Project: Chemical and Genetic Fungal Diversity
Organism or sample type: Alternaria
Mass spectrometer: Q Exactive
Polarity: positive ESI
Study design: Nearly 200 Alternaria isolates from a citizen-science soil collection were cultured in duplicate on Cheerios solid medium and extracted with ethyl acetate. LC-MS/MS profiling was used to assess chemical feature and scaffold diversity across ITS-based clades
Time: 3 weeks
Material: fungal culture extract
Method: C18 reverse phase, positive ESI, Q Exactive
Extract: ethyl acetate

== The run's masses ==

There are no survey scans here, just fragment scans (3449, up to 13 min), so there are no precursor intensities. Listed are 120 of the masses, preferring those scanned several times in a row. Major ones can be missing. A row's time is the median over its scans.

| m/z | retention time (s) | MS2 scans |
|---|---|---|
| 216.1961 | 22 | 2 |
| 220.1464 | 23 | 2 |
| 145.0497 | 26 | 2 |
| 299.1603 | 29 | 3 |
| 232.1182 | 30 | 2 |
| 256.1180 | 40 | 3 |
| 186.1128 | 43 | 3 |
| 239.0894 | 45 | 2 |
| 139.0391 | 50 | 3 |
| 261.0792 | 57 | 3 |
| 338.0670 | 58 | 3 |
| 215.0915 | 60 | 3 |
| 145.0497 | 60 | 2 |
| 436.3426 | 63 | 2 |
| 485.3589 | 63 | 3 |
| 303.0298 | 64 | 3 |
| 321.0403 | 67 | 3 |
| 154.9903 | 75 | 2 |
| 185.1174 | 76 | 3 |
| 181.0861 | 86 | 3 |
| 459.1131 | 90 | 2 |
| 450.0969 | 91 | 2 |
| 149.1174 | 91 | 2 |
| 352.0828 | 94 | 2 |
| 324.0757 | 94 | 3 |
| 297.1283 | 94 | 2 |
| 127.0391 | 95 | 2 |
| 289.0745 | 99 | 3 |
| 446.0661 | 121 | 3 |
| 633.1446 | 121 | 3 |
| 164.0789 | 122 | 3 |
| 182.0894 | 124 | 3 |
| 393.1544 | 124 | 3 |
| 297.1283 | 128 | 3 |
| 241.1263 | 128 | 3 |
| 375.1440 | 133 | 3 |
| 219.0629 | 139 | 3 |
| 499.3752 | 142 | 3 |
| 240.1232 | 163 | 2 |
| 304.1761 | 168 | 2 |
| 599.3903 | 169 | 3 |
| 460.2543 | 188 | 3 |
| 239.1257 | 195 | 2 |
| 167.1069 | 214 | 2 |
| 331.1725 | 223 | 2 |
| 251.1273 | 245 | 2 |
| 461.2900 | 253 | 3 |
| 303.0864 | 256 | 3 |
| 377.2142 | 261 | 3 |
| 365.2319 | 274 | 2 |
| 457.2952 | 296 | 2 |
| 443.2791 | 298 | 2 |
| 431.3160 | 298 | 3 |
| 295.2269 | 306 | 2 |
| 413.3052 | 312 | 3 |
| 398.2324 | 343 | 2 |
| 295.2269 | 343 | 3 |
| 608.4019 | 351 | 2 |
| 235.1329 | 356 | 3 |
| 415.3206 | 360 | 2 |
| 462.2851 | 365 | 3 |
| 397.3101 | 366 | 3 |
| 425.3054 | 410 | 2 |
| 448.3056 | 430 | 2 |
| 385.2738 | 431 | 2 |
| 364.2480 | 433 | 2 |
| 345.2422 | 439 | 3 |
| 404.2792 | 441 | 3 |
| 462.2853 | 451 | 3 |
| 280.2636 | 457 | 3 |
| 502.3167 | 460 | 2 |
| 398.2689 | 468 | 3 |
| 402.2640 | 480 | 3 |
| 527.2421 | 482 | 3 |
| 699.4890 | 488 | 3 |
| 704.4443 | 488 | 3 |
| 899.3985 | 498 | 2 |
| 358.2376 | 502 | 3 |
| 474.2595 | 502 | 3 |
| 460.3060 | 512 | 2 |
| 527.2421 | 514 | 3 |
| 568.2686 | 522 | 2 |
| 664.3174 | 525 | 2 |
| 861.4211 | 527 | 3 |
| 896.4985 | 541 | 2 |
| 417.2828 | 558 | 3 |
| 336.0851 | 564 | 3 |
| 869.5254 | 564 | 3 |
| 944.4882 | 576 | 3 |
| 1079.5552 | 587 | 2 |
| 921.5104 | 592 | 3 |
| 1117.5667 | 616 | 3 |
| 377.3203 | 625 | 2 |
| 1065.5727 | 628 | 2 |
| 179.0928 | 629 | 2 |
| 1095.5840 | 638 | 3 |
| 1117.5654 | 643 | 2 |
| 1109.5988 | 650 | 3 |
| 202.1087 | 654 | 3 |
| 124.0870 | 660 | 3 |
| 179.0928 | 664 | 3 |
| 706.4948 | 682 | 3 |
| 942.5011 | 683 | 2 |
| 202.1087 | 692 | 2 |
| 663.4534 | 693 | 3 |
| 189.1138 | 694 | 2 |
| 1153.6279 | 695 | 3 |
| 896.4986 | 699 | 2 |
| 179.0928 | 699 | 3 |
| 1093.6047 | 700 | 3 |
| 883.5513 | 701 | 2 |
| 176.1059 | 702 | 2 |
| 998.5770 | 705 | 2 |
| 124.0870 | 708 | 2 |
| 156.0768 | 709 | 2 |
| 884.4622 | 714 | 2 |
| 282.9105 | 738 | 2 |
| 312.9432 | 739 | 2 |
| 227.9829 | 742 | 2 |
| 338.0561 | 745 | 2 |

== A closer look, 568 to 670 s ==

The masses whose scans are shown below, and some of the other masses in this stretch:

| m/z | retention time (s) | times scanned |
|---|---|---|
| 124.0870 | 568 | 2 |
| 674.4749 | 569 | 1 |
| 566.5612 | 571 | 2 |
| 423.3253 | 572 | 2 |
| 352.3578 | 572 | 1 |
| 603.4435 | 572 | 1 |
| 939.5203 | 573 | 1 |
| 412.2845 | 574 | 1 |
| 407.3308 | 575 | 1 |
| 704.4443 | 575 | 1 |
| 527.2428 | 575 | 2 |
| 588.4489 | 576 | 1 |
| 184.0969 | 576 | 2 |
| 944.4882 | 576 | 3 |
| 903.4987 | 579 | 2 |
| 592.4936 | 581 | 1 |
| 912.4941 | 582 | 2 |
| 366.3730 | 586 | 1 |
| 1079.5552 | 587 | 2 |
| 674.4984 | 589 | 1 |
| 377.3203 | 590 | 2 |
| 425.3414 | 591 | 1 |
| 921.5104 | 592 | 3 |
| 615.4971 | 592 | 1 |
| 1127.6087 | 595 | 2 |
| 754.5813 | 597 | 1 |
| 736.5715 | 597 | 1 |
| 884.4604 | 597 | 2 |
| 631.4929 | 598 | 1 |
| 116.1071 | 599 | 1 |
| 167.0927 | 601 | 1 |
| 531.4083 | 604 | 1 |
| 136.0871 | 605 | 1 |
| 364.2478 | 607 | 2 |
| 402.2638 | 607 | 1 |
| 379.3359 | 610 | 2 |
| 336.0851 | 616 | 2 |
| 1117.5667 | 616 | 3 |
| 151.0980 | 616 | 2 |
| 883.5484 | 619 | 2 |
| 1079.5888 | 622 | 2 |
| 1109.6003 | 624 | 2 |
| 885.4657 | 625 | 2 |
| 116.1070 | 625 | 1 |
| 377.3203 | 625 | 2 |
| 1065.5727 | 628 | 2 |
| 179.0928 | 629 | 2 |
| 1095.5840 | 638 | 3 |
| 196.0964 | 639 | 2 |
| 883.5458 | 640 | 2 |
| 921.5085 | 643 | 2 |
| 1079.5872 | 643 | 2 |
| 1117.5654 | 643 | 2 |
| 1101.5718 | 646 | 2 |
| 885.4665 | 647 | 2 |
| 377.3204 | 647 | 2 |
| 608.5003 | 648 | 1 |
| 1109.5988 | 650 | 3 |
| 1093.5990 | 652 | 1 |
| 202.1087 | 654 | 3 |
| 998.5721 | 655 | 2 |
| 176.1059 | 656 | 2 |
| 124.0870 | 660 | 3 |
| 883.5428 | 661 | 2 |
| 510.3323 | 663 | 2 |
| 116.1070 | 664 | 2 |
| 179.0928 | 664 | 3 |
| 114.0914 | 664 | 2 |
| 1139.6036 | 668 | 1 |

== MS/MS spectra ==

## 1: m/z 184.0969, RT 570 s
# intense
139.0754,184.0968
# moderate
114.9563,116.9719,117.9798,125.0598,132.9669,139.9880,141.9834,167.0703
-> Ion formula C9H14NO3+; adduct and structure open.

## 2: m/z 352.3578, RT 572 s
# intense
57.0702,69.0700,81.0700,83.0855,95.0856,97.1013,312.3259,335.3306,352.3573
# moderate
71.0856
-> Likely formula C23H45NO ([M+H]+, ion C23H46NO+).
Peak formulas, by exact mass:
  352.3573 C23H46NO+ precursor
  335.3306 C23H43O+ (loss of NH3)
  312.3259 C20H42NO+ (loss of C3H4)
  97.1013 C7H13+
  95.0856 C7H11+
  83.0855 C6H11+
  81.0700 C6H9+
  71.0856 C5H11+
  69.0700 C5H9+
  57.0702 C4H9+

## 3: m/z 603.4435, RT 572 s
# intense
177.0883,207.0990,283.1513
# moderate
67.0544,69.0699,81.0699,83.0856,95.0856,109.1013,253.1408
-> Fragments with one fitting formula: 109.1013 C8H13+, 95.0856 C7H11+, 83.0856 C6H11+, 81.0699 C6H9+, 69.0699 C5H9+, 67.0544 C5H7+.

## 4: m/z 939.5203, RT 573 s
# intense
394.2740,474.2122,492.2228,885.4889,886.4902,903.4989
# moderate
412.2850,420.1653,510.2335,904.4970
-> Mass differences fit 2 H2O to 903.4989, 3 H2O to 885.4889.

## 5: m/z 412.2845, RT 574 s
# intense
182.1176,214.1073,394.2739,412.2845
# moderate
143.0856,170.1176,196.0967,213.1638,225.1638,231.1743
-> Ion formula C26H38NO3+; adduct and structure open. Class: Prenol lipids.
Peak formulas, by exact mass:
  412.2845 C26H38NO3+ precursor
  394.2739 C26H36NO2+ (loss of H2O)
  231.1743 C16H23O+ (loss of C10H15NO2)
  225.1638 C17H21+ (loss of C9H17NO3)
  213.1638 C16H21+ (loss of C10H17NO3)
  196.0967 C10H14NO3+
  182.1176 C10H16NO2+
  170.1176 C9H16NO2+
  143.0856 C11H11+

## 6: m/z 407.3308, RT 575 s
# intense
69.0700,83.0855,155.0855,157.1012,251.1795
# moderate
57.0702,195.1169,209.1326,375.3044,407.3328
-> Ion formula probably C29H43O+.
Chance of each structure for C29H46O3 [M+H-2H2O]+:
  COC1C=C2C(=CCC3(C)C2CCC3C(C)C=CC(C)C(C)C)C2(C)CCC(O)CC12O 17%
  something else 83%
Peak formulas, by exact mass:
  407.3328 C29H43O+ precursor
  375.3044 C28H39+ (loss of CH4O)
  251.1795 C19H23+ (loss of C10H20O)
  209.1326 C16H17+ (loss of C13H26O)
  195.1169 C15H15+
  157.1012 C12H13+
  155.0855 C12H11+
  83.0855 C6H11+
  69.0700 C5H9+
  57.0702 C4H9+

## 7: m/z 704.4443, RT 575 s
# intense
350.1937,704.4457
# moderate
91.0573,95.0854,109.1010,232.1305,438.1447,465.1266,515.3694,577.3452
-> Likely Enniatin A, CCC(C)C1C(=O)OC(C(C)C)C(=O)N(C)C(C(C)CC)C(=O)OC(C(C)C)C(=O)N(C)C(C(C)CC)C(=O)OC(C(C)C)C(=O)N1C or a close isomer (C36H63N3O9, [M+Na]+).
Peak formulas, by exact mass:
  704.4457 C36H63N3NaO9+ precursor
  577.3452 C29H50N2NaO8+ (loss of C7H13NO)
  350.1937 C17H29NNaO5+
  232.1305 C12H19NNaO2+
  109.1010 C8H13+
  95.0854 C7H11+

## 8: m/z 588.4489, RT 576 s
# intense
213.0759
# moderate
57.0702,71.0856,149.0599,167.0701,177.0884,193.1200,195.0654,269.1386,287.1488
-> Likely formula C32H58O8 ([M+NH4]+, ion C32H62NO8+). Class: Carboxylic acids and derivatives.
Chance of each structure for C32H58O8 [M+NH4]+:
  tris(2-ethylhexyl) 2-acetyloxypropane-1,2,3-tricarboxylate, CCCCC(CC)COC(=O)CC(CC(=O)OCC(CC)CCCC)(OC(C)=O)C(=O)OCC(CC)CCCC 27%
  something else 73%
Peak formulas, by exact mass:
  287.1488 C14H23O6+
  269.1386 C14H21O5+
  213.0759 C10H13O5+
  195.0654 C10H11O4+
  167.0701 C9H11O3+
  149.0599 C9H9O2+
  71.0856 C5H11+
  57.0702 C4H9+

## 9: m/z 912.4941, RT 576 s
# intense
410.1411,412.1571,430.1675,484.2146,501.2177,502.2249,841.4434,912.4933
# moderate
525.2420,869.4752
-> Unknown.

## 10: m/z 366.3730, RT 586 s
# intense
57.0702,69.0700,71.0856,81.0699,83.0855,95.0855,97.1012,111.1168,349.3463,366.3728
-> Ion formula C24H48NO+; adduct and structure open. Class: Fatty Acyls.
Peak formulas, by exact mass:
  366.3728 C24H48NO+ precursor
  349.3463 C24H45O+ (loss of NH3)
  111.1168 C8H15+
  97.1012 C7H13+
  95.0855 C7H11+
  83.0855 C6H11+
  81.0699 C6H9+
  71.0856 C5H11+
  69.0700 C5H9+
  57.0702 C4H9+

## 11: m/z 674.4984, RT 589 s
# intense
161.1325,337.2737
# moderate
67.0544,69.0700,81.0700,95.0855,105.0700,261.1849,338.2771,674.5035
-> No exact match. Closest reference: DG 36:7 ([M+NH4]+ 628.4936), shifted by +46.0055 (+CH2O2). (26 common, 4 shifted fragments) That gives C40H64O7 ([M+NH4]+). The scaffold is a hypothesis.
Peak formulas, by exact mass:
  674.5035 C40H68NO7+ precursor
  337.2737 C21H37O3+
  261.1849 C17H25O2+
  161.1325 C12H17+
  105.0700 C8H9+
  95.0855 C7H11+
  81.0700 C6H9+
  69.0700 C5H9+
  67.0544 C5H7+

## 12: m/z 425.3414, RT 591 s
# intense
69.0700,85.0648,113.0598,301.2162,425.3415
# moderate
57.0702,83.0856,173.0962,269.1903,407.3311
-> Likely formula C29H44O2 ([M+H]+, ion C29H45O2+). Class: Steroids and steroid derivatives.
Peak formulas, by exact mass:
  425.3415 C29H45O2+ precursor
  407.3311 C29H43O+ (loss of H2O)
  301.2162 C20H29O2+ (loss of C9H16)
  269.1903 C19H25O+ (loss of C10H20O)
  173.0962 C12H13O+
  113.0598 C6H9O2+
  85.0648 C5H9O+
  83.0856 C6H11+
  69.0700 C5H9+
  57.0702 C4H9+

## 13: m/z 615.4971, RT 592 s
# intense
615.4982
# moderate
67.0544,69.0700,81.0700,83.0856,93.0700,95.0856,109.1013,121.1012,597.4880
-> Likely formula C39H66O5 ([M+H]+, ion C39H67O5+).
Peak formulas, by exact mass:
  615.4982 C39H67O5+ precursor
  597.4880 C39H65O4+ (loss of H2O)
  121.1012 C9H13+
  109.1013 C8H13+
  95.0856 C7H11+
  93.0700 C7H9+
  83.0856 C6H11+
  81.0700 C6H9+
  69.0700 C5H9+
  67.0544 C5H7+

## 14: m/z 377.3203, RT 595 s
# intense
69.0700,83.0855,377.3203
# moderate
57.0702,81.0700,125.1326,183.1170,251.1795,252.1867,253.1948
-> Ion formula C28H41+; adduct and structure open. Class: Steroids and steroid derivatives.
Peak formulas, by exact mass:
  377.3203 C28H41+ precursor
  253.1948 C19H25+ (loss of C9H16)
  252.1867 C19H24+•
  251.1795 C19H23+ (loss of C9H18)
  183.1170 C14H15+ (loss of C14H26)
  125.1326 C9H17+
  83.0855 C6H11+
  81.0700 C6H9+
  69.0700 C5H9+
  57.0702 C4H9+

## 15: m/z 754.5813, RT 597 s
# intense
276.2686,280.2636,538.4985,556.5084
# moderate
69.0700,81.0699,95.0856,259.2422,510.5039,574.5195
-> Likely formula C43H79NO9 ([M+H]+, ion C43H80NO9+).
Peak formulas, by exact mass:
  574.5195 C37H68NO3+ (loss of C6H12O6)
  556.5084 C37H66NO2+ (loss of C6H14O7)
  510.5039 C36H64N+
  280.2636 C18H34NO+
  276.2686 C19H34N+
  259.2422 C19H31+
  95.0856 C7H11+
  81.0699 C6H9+
  69.0700 C5H9+

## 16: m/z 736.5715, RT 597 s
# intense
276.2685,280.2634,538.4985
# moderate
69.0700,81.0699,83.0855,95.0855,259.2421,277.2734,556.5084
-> Comes out with scan 15, and the two masses fit one molecule, C43H79NO9, as [M+H]+ there and [M+H-H2O]+ here. So this ion is probably C43H78NO8+.
Peak formulas, by exact mass:
  556.5084 C37H66NO2+ (loss of C6H12O6)
  538.4985 C37H64NO+ (loss of C6H14O7)
  280.2634 C18H34NO+
  276.2685 C19H34N+
  259.2421 C19H31+
  95.0855 C7H11+
  83.0855 C6H11+
  81.0699 C6H9+
  69.0700 C5H9+

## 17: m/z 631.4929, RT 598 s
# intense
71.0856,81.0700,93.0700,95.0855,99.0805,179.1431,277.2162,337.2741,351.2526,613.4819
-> Likely formula C39H66O6 ([M+H]+, ion C39H67O6+). Class: Glycerolipids.
Peak formulas, by exact mass:
  613.4819 C39H65O5+ (loss of H2O)
  351.2526 C21H35O4+
  337.2741 C21H37O3+
  277.2162 C18H29O2+
  179.1431 C12H19O+
  99.0805 C6H11O+
  95.0855 C7H11+
  93.0700 C7H9+
  81.0700 C6H9+
  71.0856 C5H11+

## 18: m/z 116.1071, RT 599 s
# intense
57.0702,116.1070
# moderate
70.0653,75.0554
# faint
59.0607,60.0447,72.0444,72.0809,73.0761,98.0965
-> Ion formula C6H14NO+; adduct and structure open.
Peak formulas, by exact mass:
  116.1070 C6H14NO+ precursor
  98.0965 C6H12N+ (loss of H2O)
  72.0809 C4H10N+ (loss of C2H4O)
  72.0444 C3H6NO+ (loss of C3H8)
  70.0653 C4H8N+ (loss of C2H6O)
  60.0447 C2H6NO+ (loss of C4H8)
  57.0702 C4H9+ (loss of C2H5NO)

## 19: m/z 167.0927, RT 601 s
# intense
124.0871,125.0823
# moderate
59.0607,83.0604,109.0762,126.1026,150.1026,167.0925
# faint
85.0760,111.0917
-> Likely formula C7H10N4O ([M+H]+, ion C7H11N4O+).
Chance of each structure for C7H10N4O [M+H]+:
  CC(=O)Nc1nc(C)nc(C)n1 (in silico) 6%
  CC(=O)Nc1nnc(C)c(C)n1 (in silico) 5%
  N-[6-(methylamino)pyrimidin-4-yl]acetamide, CNc1cc(NC(C)=O)ncn1 4%
  something else 85%
Peak formulas, by exact mass:
  167.0925 C7H11N4O+ precursor
  125.0823 C5H9N4+ (loss of C2H2O)
  124.0871 C6H10N3+ (loss of HNCO)
  111.0917 C6H11N2+ (loss of CN2O)
  109.0762 C6H9N2+ (loss of CH2N2O)
  85.0760 C4H9N2+ (loss of C3H2N2O)
  83.0604 C4H7N2+ (loss of C3H4N2O)
  59.0607 C2H7N2+ (loss of C5H4N2O)

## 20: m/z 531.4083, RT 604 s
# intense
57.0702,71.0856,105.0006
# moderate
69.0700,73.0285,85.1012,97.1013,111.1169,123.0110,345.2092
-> C30H58O5S, [M+H]+: CCCCCCCCCCCCOC(=O)CCSCCC(=O)OCCCCCCC(O)CCCCC or an isomer (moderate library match). The spectrum does not place double bonds or branches.
Peak formulas, by exact mass:
  345.2092 C18H33O4S+ (loss of C12H26O)
  123.0110 C3H7O3S+
  111.1169 C8H15+
  105.0006 C3H5O2S+
  97.1013 C7H13+
  85.1012 C6H13+
  73.0285 C3H5O2+
  71.0856 C5H11+

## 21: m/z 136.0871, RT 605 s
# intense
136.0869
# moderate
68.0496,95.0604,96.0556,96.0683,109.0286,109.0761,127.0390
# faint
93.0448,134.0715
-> Ion formula C7H10N3+; adduct and structure open.
Peak formulas, by exact mass:
  136.0869 C7H10N3+ precursor
  109.0761 C6H9N2+ (loss of HCN)
  96.0556 C4H6N3+ (loss of C3H4)
  95.0604 C5H7N2+ (loss of C2H3N)
  93.0448 C5H5N2+ (loss of C2H5N)
  68.0496 C4H6N+ (loss of C3H4N2)

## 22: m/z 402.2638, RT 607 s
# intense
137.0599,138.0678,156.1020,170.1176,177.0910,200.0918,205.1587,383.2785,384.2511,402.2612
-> Fragments with one fitting formula: 170.1176 C9H16NO2+, 156.1020 C8H14NO2+, 137.0599 C8H9O2+.

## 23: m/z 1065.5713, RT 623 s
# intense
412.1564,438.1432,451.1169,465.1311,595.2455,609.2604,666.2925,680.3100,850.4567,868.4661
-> Ion formula probably C50H81N8O17+.
Peak formulas, by exact mass:
  868.4661 C40H66N7O14+ (loss of C10H15NO3)
  680.3100 C26H46N7O14+
  438.1432 C9H24N7O13+

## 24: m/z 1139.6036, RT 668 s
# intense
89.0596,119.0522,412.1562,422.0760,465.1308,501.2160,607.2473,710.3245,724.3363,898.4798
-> Fragments with one fitting formula: 89.0596 C4H9O2+.

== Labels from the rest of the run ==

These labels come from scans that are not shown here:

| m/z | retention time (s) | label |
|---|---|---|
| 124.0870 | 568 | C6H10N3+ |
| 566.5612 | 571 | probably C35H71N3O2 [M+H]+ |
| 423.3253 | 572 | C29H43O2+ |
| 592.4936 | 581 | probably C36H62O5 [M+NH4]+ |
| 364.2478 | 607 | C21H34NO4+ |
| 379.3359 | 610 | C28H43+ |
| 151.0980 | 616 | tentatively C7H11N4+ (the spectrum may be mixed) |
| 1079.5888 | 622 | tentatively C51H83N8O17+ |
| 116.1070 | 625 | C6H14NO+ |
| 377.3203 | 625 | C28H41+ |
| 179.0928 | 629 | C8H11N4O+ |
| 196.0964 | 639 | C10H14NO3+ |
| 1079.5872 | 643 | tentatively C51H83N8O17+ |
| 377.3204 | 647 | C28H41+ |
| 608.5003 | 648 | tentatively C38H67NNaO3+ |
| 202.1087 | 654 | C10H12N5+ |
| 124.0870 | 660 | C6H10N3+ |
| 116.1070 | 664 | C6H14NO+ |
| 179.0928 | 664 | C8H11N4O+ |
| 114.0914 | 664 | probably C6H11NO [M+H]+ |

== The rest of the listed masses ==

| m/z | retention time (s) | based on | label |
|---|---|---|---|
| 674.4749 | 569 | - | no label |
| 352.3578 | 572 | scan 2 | probably C23H45NO [M+H]+ |
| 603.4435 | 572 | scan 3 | no label |
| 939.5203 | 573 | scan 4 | no label |
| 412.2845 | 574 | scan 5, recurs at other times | C26H38NO3+ (perhaps background, or a peak's tail) |
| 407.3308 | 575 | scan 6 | tentatively C29H43O+ |
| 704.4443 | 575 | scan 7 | likely Enniatin A or an isomer, C36H63N3O9 [M+Na]+ |
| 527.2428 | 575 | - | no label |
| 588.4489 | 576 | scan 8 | probably C32H58O8 [M+NH4]+ |
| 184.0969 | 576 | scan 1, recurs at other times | probably C9H14NO3+ (perhaps background, or a peak's tail) |
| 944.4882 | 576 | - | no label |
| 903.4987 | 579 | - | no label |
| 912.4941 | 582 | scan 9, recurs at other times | no label (perhaps background, or a peak's tail) |
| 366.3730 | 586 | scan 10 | C24H48NO+ |
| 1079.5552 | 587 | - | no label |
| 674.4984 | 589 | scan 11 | probably C40H64O7 [M+NH4]+ |
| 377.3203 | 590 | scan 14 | C28H41+ |
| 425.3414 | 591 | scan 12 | probably C29H44O2 [M+H]+ |
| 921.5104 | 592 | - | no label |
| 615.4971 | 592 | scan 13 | probably C39H66O5 [M+H]+ |
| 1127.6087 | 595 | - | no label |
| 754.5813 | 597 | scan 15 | probably C43H79NO9 [M+H]+ |
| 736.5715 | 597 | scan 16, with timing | probably [M+H-H2O]+ of the molecule that gives 754.5813 (C43H79NO9) |
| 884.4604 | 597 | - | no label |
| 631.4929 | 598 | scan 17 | probably C39H66O6 [M+H]+ |
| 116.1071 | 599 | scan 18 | C6H14NO+ |
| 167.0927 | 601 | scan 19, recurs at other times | probably C7H10N4O [M+H]+ (perhaps background, or a peak's tail) |
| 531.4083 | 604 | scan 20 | tentatively CCCCCCCCCCCCOC(=O)CCSCCC(=O)OCCCCCCC(O)CCCCC or an isomer, C30H58O5S [M+H]+, usually a lab contaminant |
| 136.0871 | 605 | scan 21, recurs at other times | C7H10N3+ (perhaps background, or a peak's tail) |
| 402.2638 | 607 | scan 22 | no label |
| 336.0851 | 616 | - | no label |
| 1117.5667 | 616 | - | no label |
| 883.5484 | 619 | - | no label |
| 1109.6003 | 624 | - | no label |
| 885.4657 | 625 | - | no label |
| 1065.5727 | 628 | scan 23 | tentatively C50H81N8O17+ |
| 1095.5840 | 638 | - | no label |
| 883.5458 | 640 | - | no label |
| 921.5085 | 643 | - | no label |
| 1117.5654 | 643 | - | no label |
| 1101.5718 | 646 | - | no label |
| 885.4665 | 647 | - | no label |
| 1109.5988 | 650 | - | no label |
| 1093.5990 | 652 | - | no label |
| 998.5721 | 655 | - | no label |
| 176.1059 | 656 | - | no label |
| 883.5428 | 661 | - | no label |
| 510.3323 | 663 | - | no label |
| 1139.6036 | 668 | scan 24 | no label |

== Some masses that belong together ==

- At 597 s, 2 masses probably come from one molecule, C43H79NO9: 754.5813 [M+H]+ and 736.5715 [M+H-H2O]+.